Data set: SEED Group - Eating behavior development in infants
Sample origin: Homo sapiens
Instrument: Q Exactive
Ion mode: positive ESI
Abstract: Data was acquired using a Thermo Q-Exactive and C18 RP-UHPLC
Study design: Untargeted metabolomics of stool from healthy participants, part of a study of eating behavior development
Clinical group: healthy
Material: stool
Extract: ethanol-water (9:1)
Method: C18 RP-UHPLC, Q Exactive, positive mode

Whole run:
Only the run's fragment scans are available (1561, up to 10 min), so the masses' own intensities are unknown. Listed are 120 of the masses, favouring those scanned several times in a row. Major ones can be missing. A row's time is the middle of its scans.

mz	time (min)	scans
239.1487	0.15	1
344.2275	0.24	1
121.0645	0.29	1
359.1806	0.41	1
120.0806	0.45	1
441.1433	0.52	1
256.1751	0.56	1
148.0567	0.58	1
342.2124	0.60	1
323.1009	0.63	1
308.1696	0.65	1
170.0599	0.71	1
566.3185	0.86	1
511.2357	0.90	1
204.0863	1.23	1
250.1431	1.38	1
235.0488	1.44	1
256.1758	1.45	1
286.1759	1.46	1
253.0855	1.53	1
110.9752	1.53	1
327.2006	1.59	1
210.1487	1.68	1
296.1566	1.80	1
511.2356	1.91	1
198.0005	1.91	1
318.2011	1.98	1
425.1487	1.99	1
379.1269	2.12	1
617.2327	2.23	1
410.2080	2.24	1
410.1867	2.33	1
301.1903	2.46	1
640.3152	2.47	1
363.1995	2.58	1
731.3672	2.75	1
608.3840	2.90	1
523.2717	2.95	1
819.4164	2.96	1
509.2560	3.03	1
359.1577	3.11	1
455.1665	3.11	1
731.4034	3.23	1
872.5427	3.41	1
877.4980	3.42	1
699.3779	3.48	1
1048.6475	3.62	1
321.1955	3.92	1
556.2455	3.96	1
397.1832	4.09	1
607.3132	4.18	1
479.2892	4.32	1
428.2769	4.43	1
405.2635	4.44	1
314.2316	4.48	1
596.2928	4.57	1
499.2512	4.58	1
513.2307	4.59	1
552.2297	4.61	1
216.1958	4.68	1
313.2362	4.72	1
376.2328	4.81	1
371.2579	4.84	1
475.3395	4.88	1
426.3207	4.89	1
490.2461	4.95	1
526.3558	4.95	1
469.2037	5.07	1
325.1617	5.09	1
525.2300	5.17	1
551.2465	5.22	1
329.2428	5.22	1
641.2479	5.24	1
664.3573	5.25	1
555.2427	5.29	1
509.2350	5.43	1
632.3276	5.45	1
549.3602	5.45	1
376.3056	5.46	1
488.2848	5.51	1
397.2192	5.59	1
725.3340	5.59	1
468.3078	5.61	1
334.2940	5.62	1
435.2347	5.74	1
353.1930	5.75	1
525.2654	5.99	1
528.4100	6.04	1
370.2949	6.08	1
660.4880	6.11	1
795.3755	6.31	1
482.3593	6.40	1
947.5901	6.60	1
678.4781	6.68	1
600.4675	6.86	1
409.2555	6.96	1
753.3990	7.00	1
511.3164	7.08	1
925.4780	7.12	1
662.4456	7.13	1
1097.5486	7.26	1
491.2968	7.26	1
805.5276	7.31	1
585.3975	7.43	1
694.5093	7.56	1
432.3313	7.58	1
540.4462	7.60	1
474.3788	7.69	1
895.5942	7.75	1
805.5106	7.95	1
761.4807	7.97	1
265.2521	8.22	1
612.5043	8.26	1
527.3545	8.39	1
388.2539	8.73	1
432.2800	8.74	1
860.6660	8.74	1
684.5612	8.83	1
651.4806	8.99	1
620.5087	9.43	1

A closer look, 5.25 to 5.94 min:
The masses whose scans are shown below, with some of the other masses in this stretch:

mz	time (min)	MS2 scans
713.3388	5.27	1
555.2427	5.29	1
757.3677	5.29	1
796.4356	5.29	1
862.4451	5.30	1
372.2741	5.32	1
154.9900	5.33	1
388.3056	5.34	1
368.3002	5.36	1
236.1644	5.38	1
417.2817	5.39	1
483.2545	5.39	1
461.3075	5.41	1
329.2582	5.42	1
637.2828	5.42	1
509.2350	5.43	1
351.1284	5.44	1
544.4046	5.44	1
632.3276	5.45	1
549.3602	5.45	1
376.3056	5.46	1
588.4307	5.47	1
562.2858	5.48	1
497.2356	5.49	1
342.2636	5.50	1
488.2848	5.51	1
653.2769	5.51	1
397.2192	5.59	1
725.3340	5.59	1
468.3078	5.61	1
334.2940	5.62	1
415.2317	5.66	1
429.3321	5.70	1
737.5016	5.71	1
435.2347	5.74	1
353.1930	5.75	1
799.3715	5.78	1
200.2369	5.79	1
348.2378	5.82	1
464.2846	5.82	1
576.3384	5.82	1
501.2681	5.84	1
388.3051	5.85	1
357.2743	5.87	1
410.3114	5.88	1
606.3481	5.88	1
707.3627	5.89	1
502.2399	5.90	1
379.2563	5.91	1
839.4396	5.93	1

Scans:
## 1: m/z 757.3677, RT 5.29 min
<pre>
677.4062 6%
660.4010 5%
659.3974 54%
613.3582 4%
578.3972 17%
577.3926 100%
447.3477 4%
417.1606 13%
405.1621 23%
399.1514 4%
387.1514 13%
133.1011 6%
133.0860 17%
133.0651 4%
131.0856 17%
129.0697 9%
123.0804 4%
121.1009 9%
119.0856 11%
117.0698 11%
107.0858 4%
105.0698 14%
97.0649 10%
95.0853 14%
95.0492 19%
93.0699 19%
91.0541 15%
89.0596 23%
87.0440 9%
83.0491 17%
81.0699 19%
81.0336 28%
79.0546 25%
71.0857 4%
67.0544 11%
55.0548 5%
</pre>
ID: Small ions: 131.0856 C10H11+, 129.0697 C10H9+, 121.1009 C9H13+, 119.0856 C9H11+, 117.0698 C9H9+, 105.0698 C8H9+, 97.0649 C6H9O+, 95.0853 C7H11+, 95.0492 C6H7O+, 93.0699 C7H9+, 91.0541 C7H7+, 89.0596 C4H9O2+, 87.0440 C4H7O2+, 83.0491 C5H7O+, 81.0699 C6H9+, 81.0336 C5H5O+, 79.0546 C6H7+, 67.0544 C5H7+. Often a marker: 89.0596 (polyethylene glycol unit); isomers are possible.

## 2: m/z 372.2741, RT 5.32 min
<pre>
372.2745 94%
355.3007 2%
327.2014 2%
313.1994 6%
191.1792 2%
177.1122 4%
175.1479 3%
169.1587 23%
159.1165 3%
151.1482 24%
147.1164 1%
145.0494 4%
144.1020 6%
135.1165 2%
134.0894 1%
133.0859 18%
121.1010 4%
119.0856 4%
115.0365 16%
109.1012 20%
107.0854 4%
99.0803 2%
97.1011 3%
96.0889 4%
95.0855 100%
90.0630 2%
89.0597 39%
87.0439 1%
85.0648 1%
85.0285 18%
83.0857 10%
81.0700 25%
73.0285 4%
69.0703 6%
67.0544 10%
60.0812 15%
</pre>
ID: Composition C20H38NO5+; not identified further.
Peak formulas, by exact mass:
  60.0812: C3H10N+
  67.0544: C5H7+
  69.0703: C5H9+
  73.0285: C3H5O2+
  81.0700: C6H9+
  83.0857: C6H11+
  85.0285: C4H5O2+
  95.0855: C7H11+
  109.1012: C8H13+
  119.0856: C9H11+
  144.1020: C7H14NO2+
  151.1482: C11H19+
  169.1587: C11H21O+
  313.1994: C17H29O5+ loss of C3H9N
  372.2745: C20H38NO5+ precursor

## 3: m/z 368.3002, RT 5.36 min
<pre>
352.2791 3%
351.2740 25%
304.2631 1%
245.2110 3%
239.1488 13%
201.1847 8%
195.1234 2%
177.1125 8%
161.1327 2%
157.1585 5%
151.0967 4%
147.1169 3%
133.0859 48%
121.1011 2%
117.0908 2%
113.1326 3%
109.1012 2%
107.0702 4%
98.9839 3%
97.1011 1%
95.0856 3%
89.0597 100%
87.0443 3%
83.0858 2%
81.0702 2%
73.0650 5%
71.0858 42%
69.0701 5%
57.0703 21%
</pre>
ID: Likely formula C18H38O6 ([M+NH4]+, ion C18H42NO6+). Class: Organooxygen compounds.
Possible structures for C18H38O6 [M+NH4]+ (probability):
  3,6,9,12,15-Pentaoxatricosan-1-ol, CCCCCCCCOCCOCCOCCOCCOCCO 0.29
  CCC(C)CCCCOCCOCCOCCOCCOCCO 0.11
  other 0.60
Peak formulas, by exact mass:
  57.0703: C4H9+
  69.0701: C5H9+
  71.0858: C5H11+
  73.0650: C4H9O+
  89.0597: C4H9O2+
  157.1585: C10H21O+
  177.1125: C8H17O4+
  201.1847: C12H25O2+
  239.1488: C10H23O6+
  351.2740: C18H39O6+ loss of NH3

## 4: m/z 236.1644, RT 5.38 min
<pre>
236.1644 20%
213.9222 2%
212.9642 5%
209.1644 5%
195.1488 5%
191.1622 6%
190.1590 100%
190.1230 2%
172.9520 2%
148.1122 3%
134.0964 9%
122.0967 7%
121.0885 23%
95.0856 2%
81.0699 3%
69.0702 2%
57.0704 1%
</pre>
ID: Likely formula C14H21NO2 ([M+H]+, ion C14H22NO2+). Class: Carboxylic acids and derivatives.
Possible structures for C14H21NO2 [M+H]+ (probability):
  2-(2,6-dimethylanilino)-4-methylpentanoic acid, Cc1cccc(C)c1NC(CC(C)C)C(=O)O 0.11
  2-(3,5-dimethylanilino)-4-methylpentanoic acid, Cc1cc(C)cc(NC(CC(C)C)C(=O)O)c1 0.06
  other 0.83
Peak formulas, by exact mass:
  121.0885: C8H11N+•
  122.0967: C8H12N+
  134.0964: C9H12N+
  190.1590: C13H20N+ loss of CH2O2
  236.1644: C14H22NO2+ precursor

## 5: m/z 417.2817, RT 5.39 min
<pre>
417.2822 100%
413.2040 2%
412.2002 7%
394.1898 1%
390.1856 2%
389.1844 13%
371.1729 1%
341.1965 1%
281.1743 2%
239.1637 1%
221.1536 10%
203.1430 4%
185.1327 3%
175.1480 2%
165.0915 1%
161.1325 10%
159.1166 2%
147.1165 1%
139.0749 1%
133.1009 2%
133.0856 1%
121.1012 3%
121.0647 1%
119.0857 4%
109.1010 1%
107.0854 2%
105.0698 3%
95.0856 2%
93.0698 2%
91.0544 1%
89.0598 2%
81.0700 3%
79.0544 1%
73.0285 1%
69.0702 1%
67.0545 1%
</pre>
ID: Small ions: 165.0915 C10H13O2+, 161.1325 C12H17+, 159.1166 C12H15+, 147.1165 C11H15+, 121.1012 C9H13+, 121.0647 C8H9O+, 119.0857 C9H11+, 109.1010 C8H13+, 107.0854 C8H11+, 105.0698 C8H9+, 95.0856 C7H11+, 93.0698 C7H9+, 91.0544 C7H7+, 89.0598 C4H9O2+, 81.0700 C6H9+, 79.0544 C6H7+, 73.0285 C3H5O2+, 69.0702 C5H9+, 67.0545 C5H7+. Often a marker: 89.0598 (polyethylene glycol unit); isomers are possible.

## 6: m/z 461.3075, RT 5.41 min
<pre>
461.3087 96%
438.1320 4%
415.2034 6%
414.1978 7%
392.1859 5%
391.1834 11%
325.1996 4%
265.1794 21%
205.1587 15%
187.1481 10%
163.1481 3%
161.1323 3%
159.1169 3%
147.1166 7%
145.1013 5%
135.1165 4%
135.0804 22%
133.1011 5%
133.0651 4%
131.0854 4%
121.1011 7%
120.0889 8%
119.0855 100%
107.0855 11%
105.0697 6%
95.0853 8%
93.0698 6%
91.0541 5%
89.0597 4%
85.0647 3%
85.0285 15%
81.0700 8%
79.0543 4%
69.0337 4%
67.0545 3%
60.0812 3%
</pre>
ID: Likely formula C22H46O8 ([M+Na]+, ion C22H46NaO8+). Class: Organooxygen compounds. Another ion of the same compound would help confirm this.
Peak formulas, by exact mass:
  79.0543: C6H7+
  81.0700: C6H9+
  85.0285: C4H5O2+
  89.0597: C4H9O2+
  91.0541: C7H7+
  93.0698: C7H9+
  95.0853: C7H11+
  105.0697: C8H9+
  107.0855: C8H11+
  119.0855: C9H11+
  121.1011: C9H13+
  133.0651: C9H9O+
  135.0804: C9H11O+
  135.1165: C10H15+
  145.1013: C11H13+
  147.1166: C11H15+
  187.1481: C14H19+
  205.1587: C14H21O+
  461.3087: C22H46NaO8+ precursor

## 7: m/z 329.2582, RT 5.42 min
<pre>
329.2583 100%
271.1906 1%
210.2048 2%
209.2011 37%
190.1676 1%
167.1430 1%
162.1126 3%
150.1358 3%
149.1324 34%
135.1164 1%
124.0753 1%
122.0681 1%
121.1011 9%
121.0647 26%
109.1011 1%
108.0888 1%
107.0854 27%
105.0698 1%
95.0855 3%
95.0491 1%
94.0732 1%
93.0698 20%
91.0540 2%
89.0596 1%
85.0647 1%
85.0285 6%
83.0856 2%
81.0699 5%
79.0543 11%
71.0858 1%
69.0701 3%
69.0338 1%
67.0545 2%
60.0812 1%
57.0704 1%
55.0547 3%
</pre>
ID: Best ion formula, uncertain: C21H33N2O+.
Peak formulas, by exact mass:
  55.0547: C4H7+
  67.0545: C5H7+
  69.0701: C5H9+
  79.0543: C6H7+
  81.0699: C6H9+
  83.0856: C6H11+
  91.0540: C7H7+
  93.0698: C7H9+
  95.0855: C7H11+
  107.0854: C8H11+
  121.0647: C8H9O+
  121.1011: C9H13+
  149.1324: C11H17+
  209.2011: C13H25N2+
  329.2583: C21H33N2O+ precursor

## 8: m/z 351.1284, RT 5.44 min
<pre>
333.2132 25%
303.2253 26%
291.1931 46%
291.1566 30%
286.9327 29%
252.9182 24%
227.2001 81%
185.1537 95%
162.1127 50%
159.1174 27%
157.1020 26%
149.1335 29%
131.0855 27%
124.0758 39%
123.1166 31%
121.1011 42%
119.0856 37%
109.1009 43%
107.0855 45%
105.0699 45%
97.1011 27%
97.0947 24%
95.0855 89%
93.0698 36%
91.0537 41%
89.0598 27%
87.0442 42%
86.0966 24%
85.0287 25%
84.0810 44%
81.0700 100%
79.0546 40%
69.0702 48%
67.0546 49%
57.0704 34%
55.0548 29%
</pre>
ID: Small ions: 162.1127 C7H16NO3+, 159.1174 C12H15+, 131.0855 C10H11+, 124.0758 C7H10NO+, 123.1166 C9H15+, 121.1011 C9H13+, 119.0856 C9H11+, 109.1009 C8H13+, 107.0855 C8H11+, 105.0699 C8H9+, 97.1011 C7H13+, 95.0855 C7H11+, 93.0698 C7H9+, 91.0537 C7H7+, 89.0598 C4H9O2+, 87.0442 C4H7O2+, 86.0966 C5H12N+, 85.0287 C4H5O2+, 84.0810 C5H10N+, 81.0700 C6H9+, 79.0546 C6H7+, 69.0702 C5H9+, 67.0546 C5H7+, 57.0704 C4H9+, 55.0548 C4H7+. Often a marker: 91.0537 (benzyl or tropylium), 89.0598 (polyethylene glycol unit), 86.0966 (leucine or isoleucine immonium); isomers are possible.

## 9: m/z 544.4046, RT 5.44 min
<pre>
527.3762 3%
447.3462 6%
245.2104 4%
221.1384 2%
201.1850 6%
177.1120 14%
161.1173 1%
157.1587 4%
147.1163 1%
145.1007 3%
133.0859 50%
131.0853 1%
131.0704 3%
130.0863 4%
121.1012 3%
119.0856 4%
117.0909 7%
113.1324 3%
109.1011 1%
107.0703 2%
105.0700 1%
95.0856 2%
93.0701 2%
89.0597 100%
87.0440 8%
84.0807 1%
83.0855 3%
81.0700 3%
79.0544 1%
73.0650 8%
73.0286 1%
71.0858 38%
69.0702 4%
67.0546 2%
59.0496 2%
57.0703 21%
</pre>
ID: Tentatively CCCCCCCCOCCOCCOCCOCCOCCOCCOCCOCCOCCO (C26H54O10, [M+NH4]+). Class: Organooxygen compounds.
Possible structures for C26H54O10 [M+NH4]+ (probability):
  CCCCCCCCOCCOCCOCCOCCOCCOCCOCCOCCOCCO 0.57
  CCCCC(CC)COCCOCCOCCOCCOCCOCCOCCOCCOCCO 0.07
  other 0.36
Peak formulas, by exact mass:
  57.0703: C4H9+
  71.0858: C5H11+
  73.0650: C4H9O+
  87.0440: C4H7O2+
  89.0597: C4H9O2+
  117.0909: C6H13O2+
  177.1120: C8H17O4+
  201.1850: C12H25O2+

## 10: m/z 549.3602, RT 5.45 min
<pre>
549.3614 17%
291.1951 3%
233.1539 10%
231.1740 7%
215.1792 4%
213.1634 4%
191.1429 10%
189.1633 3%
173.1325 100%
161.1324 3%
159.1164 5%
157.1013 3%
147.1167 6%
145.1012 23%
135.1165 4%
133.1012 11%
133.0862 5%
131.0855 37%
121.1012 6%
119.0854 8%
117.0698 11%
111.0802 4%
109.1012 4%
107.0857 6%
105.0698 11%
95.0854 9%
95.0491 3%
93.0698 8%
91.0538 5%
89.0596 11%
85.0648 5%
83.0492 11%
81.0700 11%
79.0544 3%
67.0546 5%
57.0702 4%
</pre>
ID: Elutes with scan 9, and together they fit one molecule, C26H54O10, as [M+NH4]+ there and [M+Na]+ here. Tentatively CCCCCCCCOCCOCCOCCOCCOCCOCCOCCOCCOCCO (C26H54O10, [M+Na]+). Class: Organooxygen compounds. Another ion of the same compound would help confirm this.
Peak formulas, by exact mass:
  67.0546: C5H7+
  81.0700: C6H9+
  83.0492: C5H7O+
  85.0648: C5H9O+
  89.0596: C4H9O2+
  91.0538: C7H7+
  93.0698: C7H9+
  95.0854: C7H11+
  105.0698: C8H9+
  107.0857: C8H11+
  109.1012: C8H13+
  111.0802: C7H11O+
  117.0698: C9H9+
  119.0854: C9H11+
  121.1012: C9H13+
  131.0855: C10H11+
  145.1012: C11H13+
  147.1167: C11H15+
  159.1164: C12H15+
  173.1325: C13H17+
  191.1429: C13H19O+
  213.1634: C16H21+
  215.1792: C16H23+
  231.1740: C16H23O+
  233.1539: C15H21O2+
  549.3614: C26H54NaO10+ precursor

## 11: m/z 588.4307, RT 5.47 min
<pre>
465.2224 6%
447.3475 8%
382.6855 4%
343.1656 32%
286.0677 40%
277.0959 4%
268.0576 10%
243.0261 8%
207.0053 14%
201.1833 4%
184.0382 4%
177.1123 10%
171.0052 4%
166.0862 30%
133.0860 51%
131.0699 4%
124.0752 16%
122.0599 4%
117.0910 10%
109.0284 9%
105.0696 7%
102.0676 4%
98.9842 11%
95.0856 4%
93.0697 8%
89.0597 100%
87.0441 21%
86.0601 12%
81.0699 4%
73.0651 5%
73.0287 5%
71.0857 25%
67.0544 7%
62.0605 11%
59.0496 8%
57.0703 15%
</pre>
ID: Best ion formula, uncertain: C28H62NO11+.
Peak formulas, by exact mass:
  57.0703: C4H9+
  59.0496: C3H7O+
  67.0544: C5H7+
  71.0857: C5H11+
  73.0287: C3H5O2+
  73.0651: C4H9O+
  87.0441: C4H7O2+
  89.0597: C4H9O2+
  93.0697: C7H9+
  95.0856: C7H11+
  105.0696: C8H9+
  109.0284: C6H5O2+
  117.0910: C6H13O2+
  131.0699: C6H11O3+
  166.0862: C9H12NO2+
  177.1123: C8H17O4+

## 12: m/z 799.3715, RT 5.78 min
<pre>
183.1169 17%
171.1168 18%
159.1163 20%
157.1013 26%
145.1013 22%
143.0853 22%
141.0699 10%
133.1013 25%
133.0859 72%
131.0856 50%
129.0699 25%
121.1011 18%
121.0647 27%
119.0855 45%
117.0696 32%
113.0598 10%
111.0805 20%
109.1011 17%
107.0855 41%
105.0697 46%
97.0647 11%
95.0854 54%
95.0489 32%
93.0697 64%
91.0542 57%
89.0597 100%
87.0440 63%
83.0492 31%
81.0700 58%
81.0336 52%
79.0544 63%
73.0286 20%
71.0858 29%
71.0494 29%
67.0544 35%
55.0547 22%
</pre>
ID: Small ions: 171.1168 C13H15+, 159.1163 C12H15+, 157.1013 C12H13+, 145.1013 C11H13+, 143.0853 C11H11+, 141.0699 C11H9+, 131.0856 C10H11+, 129.0699 C10H9+, 121.1011 C9H13+, 121.0647 C8H9O+, 119.0855 C9H11+, 117.0696 C9H9+, 113.0598 C6H9O2+, 111.0805 C7H11O+, 109.1011 C8H13+, 107.0855 C8H11+, 105.0697 C8H9+, 97.0647 C6H9O+, 95.0854 C7H11+, 93.0697 C7H9+, 91.0542 C7H7+, 89.0597 C4H9O2+, 87.0440 C4H7O2+, 83.0492 C5H7O+, 81.0700 C6H9+, 81.0336 C5H5O+, 79.0544 C6H7+, 73.0286 C3H5O2+, 71.0858 C5H11+, 71.0494 C4H7O+, 67.0544 C5H7+, 55.0547 C4H7+. Often a marker: 91.0542 (benzyl or tropylium), 89.0597 (polyethylene glycol unit); isomers are possible.

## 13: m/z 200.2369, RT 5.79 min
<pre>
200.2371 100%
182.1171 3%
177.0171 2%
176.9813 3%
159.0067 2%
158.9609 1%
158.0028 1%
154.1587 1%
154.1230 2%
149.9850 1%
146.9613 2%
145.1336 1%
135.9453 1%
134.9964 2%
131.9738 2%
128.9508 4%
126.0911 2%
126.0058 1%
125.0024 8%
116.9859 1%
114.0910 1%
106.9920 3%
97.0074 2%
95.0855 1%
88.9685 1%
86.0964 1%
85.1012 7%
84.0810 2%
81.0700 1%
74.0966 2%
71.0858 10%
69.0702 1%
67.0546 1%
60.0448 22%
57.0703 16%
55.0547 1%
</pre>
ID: Composition C13H30N+; not identified further.

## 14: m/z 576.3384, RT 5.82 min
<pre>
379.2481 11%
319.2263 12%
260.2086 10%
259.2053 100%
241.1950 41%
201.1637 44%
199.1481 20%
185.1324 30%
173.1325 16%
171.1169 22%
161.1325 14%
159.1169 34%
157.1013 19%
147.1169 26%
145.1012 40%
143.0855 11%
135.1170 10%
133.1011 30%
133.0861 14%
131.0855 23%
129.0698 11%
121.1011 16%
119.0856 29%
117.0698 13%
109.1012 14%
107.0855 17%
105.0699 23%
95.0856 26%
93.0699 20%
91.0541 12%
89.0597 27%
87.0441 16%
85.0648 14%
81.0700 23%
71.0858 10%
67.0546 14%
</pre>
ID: Likely formula C28H46O11 ([M+NH4]+, ion C28H50NO11+).
Peak formulas, by exact mass:
  67.0546: C5H7+
  71.0858: C5H11+
  81.0700: C6H9+
  85.0648: C5H9O+
  87.0441: C4H7O2+
  89.0597: C4H9O2+
  91.0541: C7H7+
  93.0699: C7H9+
  95.0856: C7H11+
  105.0699: C8H9+
  107.0855: C8H11+
  109.1012: C8H13+
  117.0698: C9H9+
  119.0856: C9H11+
  121.1011: C9H13+
  129.0698: C10H9+
  131.0855: C10H11+
  135.1170: C10H15+
  143.0855: C11H11+
  145.1012: C11H13+
  147.1169: C11H15+
  157.1013: C12H13+
  159.1169: C12H15+
  161.1325: C12H17+
  171.1169: C13H15+
  173.1325: C13H17+
  185.1324: C14H17+
  199.1481: C15H19+
  201.1637: C15H21+
  241.1950: C18H25+
  259.2053: C18H27O+
  319.2263: C20H31O3+
  379.2481: C22H35O5+

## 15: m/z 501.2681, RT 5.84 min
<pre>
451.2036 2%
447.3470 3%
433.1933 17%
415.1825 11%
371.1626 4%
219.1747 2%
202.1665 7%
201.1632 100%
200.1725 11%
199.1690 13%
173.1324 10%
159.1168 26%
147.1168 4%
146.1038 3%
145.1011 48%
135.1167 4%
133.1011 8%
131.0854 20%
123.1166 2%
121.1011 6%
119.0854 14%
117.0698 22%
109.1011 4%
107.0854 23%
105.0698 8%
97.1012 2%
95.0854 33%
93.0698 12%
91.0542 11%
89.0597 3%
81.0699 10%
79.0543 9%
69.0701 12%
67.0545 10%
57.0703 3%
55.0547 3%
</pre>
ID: Likely formula C25H40O10 ([M+H]+, ion C25H41O10+).
Peak formulas, by exact mass:
  67.0545: C5H7+
  69.0701: C5H9+
  79.0543: C6H7+
  81.0699: C6H9+
  91.0542: C7H7+
  93.0698: C7H9+
  95.0854: C7H11+
  105.0698: C8H9+
  107.0854: C8H11+
  109.1011: C8H13+
  117.0698: C9H9+
  119.0854: C9H11+
  121.1011: C9H13+
  131.0854: C10H11+
  145.1011: C11H13+
  159.1168: C12H15+
  173.1324: C13H17+
  199.1690: C12H23O2+
  201.1632: C15H21+

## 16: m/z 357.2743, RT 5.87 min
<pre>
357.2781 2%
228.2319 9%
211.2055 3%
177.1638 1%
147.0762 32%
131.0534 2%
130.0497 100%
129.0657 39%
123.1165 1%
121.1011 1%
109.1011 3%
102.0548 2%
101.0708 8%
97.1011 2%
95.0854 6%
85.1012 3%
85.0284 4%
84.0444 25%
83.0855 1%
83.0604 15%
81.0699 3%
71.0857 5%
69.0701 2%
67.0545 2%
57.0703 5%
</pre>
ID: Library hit: Gln-C14:0; C19H36N2O4; [M+H]+; CCCCCCCCCCCCCC(=O)NC(CCC(N)=O)C(=O)O. The spectrum does not place double bonds or branches.
Peak formulas, by exact mass:
  81.0699: C6H9+
  83.0604: C4H7N2+
  83.0855: C6H11+
  84.0444: C4H6NO+
  85.0284: C4H5O2+
  85.1012: C6H13+
  95.0854: C7H11+
  97.1011: C7H13+
  101.0708: C4H9N2O+
  102.0548: C4H8NO2+
  109.1011: C8H13+
  121.1011: C9H13+
  123.1165: C9H15+
  129.0657: C5H9N2O2+
  130.0497: C5H8NO3+
  147.0762: C5H11N2O3+
  211.2055: C14H27O+
  228.2319: C14H30NO+
  357.2781: C19H37N2O4+ precursor

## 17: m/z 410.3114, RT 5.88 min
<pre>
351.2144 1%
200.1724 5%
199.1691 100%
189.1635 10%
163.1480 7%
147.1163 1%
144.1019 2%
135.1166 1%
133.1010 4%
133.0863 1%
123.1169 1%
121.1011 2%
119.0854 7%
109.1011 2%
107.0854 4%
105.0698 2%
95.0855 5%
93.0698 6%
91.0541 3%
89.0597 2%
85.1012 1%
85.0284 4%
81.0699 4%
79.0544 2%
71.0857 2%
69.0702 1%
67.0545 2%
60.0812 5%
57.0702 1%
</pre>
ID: Likely formula C20H40O7 ([M+NH4]+, ion C20H44NO7+). This scan alone may not settle the call.
Possible structures for C20H40O7 [M+NH4]+ (probability):
  CCCCCCCCCC(=O)OCCOCCOCCOCCOCCO 0.33
  other 0.67
Peak formulas, by exact mass:
  93.0698: C7H9+
  95.0855: C7H11+
  119.0854: C9H11+
  163.1480: C12H19+
  189.1635: C14H21+
  199.1691: C12H23O2+

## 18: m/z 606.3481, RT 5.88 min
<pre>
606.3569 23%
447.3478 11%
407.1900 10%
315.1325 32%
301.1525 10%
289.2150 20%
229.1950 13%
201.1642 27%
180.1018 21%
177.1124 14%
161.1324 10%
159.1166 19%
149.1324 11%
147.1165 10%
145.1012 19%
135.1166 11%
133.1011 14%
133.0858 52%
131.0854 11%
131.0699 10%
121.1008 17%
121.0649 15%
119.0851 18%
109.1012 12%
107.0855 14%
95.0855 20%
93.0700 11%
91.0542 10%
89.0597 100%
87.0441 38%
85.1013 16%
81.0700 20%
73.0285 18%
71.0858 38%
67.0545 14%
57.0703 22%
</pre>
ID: Tentative formulas, best first: C29H52NO12+ 0.62. If C29H52NO12+: assigned ions: 447.3478 C28H47O4+, 407.1900 C18H31O10+, 289.2150 C19H29O2+, 229.1950 C17H25+, 201.1642 C15H21+, 180.1018 C10H14NO2+, 177.1124 C8H17O4+, 161.1324 C12H17+, 159.1166 C12H15+, 149.1324 C11H17+, 147.1165 C11H15+, 145.1012 C11H13+, 135.1166 C10H15+, 131.0854 C10H11+, 131.0699 C6H11O3+, 121.1008 C9H13+, 121.0649 C8H9O+, 119.0851 C9H11+, 109.1012 C8H13+, 107.0855 C8H11+, 95.0855 C7H11+, 93.0700 C7H9+, 91.0542 C7H7+, 89.0597 C4H9O2+, 87.0441 C4H7O2+, 85.1013 C6H13+, 81.0700 C6H9+, 73.0285 C3H5O2+, 71.0858 C5H11+, 67.0545 C5H7+, 57.0703 C4H9+.

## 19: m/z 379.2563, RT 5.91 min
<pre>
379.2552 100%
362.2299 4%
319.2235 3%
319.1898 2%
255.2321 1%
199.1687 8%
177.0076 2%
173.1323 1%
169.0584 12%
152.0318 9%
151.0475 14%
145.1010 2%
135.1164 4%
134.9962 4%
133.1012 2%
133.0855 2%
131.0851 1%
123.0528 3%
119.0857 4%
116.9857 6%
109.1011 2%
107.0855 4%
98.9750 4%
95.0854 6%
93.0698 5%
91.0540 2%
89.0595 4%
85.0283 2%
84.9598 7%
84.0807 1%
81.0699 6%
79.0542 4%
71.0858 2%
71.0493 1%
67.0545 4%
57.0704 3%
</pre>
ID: Appears at about the same time as scan 16, and together they fit one molecule, C19H36N2O4, as [M+H]+ there and [M+Na]+ here. Tentatively Gln-C14:0, CCCCCCCCCCCCCC(=O)NC(CCC(N)=O)C(=O)O or a related isomer (C19H36N2O4, [M+Na]+). Class: Carboxylic acids and derivatives. Another ion of the same compound would help confirm this.
Peak formulas, by exact mass:
  57.0704: C4H9+
  67.0545: C5H7+
  71.0493: C4H7O+
  71.0858: C5H11+
  79.0542: C6H7+
  81.0699: C6H9+
  84.0807: C5H10N+
  85.0283: C4H5O2+
  91.0540: C7H7+
  93.0698: C7H9+
  95.0854: C7H11+
  107.0855: C8H11+
  109.1011: C8H13+
  119.0857: C9H11+
  123.0528: C4H8N2NaO+
  131.0851: C10H11+
  135.1164: C10H15+
  145.1010: C11H13+
  151.0475: C5H8N2NaO2+
  152.0318: C5H7NNaO3+
  169.0584: C5H10N2NaO3+
  173.1323: C13H17+
  199.1687: C12H23O2+
  255.2321: C16H31O2+
  319.2235: C18H32NaO3+ loss of CH4N2O
  362.2299: C19H33NNaO4+ loss of NH3
  379.2552: C19H36N2NaO4+ precursor

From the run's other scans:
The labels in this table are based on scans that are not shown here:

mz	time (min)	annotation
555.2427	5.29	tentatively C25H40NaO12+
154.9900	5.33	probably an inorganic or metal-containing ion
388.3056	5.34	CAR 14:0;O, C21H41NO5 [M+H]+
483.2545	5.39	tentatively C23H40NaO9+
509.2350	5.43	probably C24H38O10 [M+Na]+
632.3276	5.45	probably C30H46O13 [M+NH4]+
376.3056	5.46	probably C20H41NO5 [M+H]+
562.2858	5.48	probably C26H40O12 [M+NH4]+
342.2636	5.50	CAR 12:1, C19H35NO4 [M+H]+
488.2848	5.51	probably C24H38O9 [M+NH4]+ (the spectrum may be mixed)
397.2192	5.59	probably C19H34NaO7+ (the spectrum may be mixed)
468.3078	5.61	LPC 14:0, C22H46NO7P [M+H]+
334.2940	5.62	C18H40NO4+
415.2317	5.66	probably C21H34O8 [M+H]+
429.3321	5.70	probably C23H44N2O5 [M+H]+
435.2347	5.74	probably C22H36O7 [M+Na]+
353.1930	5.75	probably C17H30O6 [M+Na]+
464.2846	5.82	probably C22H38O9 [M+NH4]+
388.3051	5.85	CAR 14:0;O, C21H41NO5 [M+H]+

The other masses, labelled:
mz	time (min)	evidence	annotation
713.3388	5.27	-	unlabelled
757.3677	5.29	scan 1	unlabelled
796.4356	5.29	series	probably a PEG-type polymer or detergent, in a series with steps of C2H4O
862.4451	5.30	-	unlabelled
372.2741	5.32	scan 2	C20H38NO5+
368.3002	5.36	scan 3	probably C18H38O6 [M+NH4]+
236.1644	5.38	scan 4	probably C14H21NO2 [M+H]+
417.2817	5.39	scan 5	unlabelled
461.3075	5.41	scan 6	probably C22H46O8 [M+Na]+
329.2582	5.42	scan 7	tentatively C21H33N2O+
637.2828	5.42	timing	probably [M+Na]+ of the molecule that gives 632.3276 (C30H46O13)
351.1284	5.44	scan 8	unlabelled
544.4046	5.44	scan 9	tentatively CCCCCCCCOCCOCCOCCOCCOCCOCCOCCOCCOCCO, C26H54O10 [M+NH4]+, usually a lab contaminant
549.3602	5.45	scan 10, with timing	probably [M+Na]+ of the molecule that gives 544.4046 (tentatively CCCCCCCCOCCOCCOCCOCCOCCOCCOCCOCCOCCO), usually a lab contaminant
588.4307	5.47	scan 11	tentatively C28H62NO11+
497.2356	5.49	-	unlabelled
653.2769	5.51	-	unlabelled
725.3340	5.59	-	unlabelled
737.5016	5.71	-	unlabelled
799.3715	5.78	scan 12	unlabelled
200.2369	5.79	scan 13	probably C13H30N+
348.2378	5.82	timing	probably [M+NH4]+ of the molecule that gives 353.1930 (C17H30O6)
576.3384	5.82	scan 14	probably C28H46O11 [M+NH4]+
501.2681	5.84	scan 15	probably C25H40O10 [M+H]+
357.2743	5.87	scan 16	putatively Gln-C14:0 or an isomer, C19H36N2O4 [M+H]+
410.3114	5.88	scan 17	probably C20H40O7 [M+NH4]+
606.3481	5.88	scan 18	unlabelled
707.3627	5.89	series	probably a PEG-type polymer or detergent, in a series with steps of C2H4O
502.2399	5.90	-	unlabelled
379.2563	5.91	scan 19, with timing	probably [M+Na]+ of the molecule that gives 357.2743 (putatively Gln-C14:0 or an isomer)
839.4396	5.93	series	probably a PEG-type polymer or detergent, in a series with steps of C2H4O

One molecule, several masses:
- At 5.44 min, 2 masses probably come from one molecule, tentatively CCCCCCCCOCCOCCOCCOCCOCCOCCOCCOCCOCCO (C26H54O10), usually a lab contaminant: 544.4046 [M+NH4]+ and 549.3602 [M+Na]+.
- At 5.45 min, 2 masses probably come from one molecule, C30H46O13: 632.3276 [M+NH4]+ and 637.2828 [M+Na]+.
- At 5.75 min, 2 masses probably come from one molecule, C17H30O6: 353.1930 [M+Na]+ and 348.2378 [M+NH4]+.
- At 5.87 min, 2 masses probably come from one molecule, putatively Gln-C14:0 or an isomer (C19H36N2O4): 357.2743 [M+H]+ and 379.2563 [M+Na]+.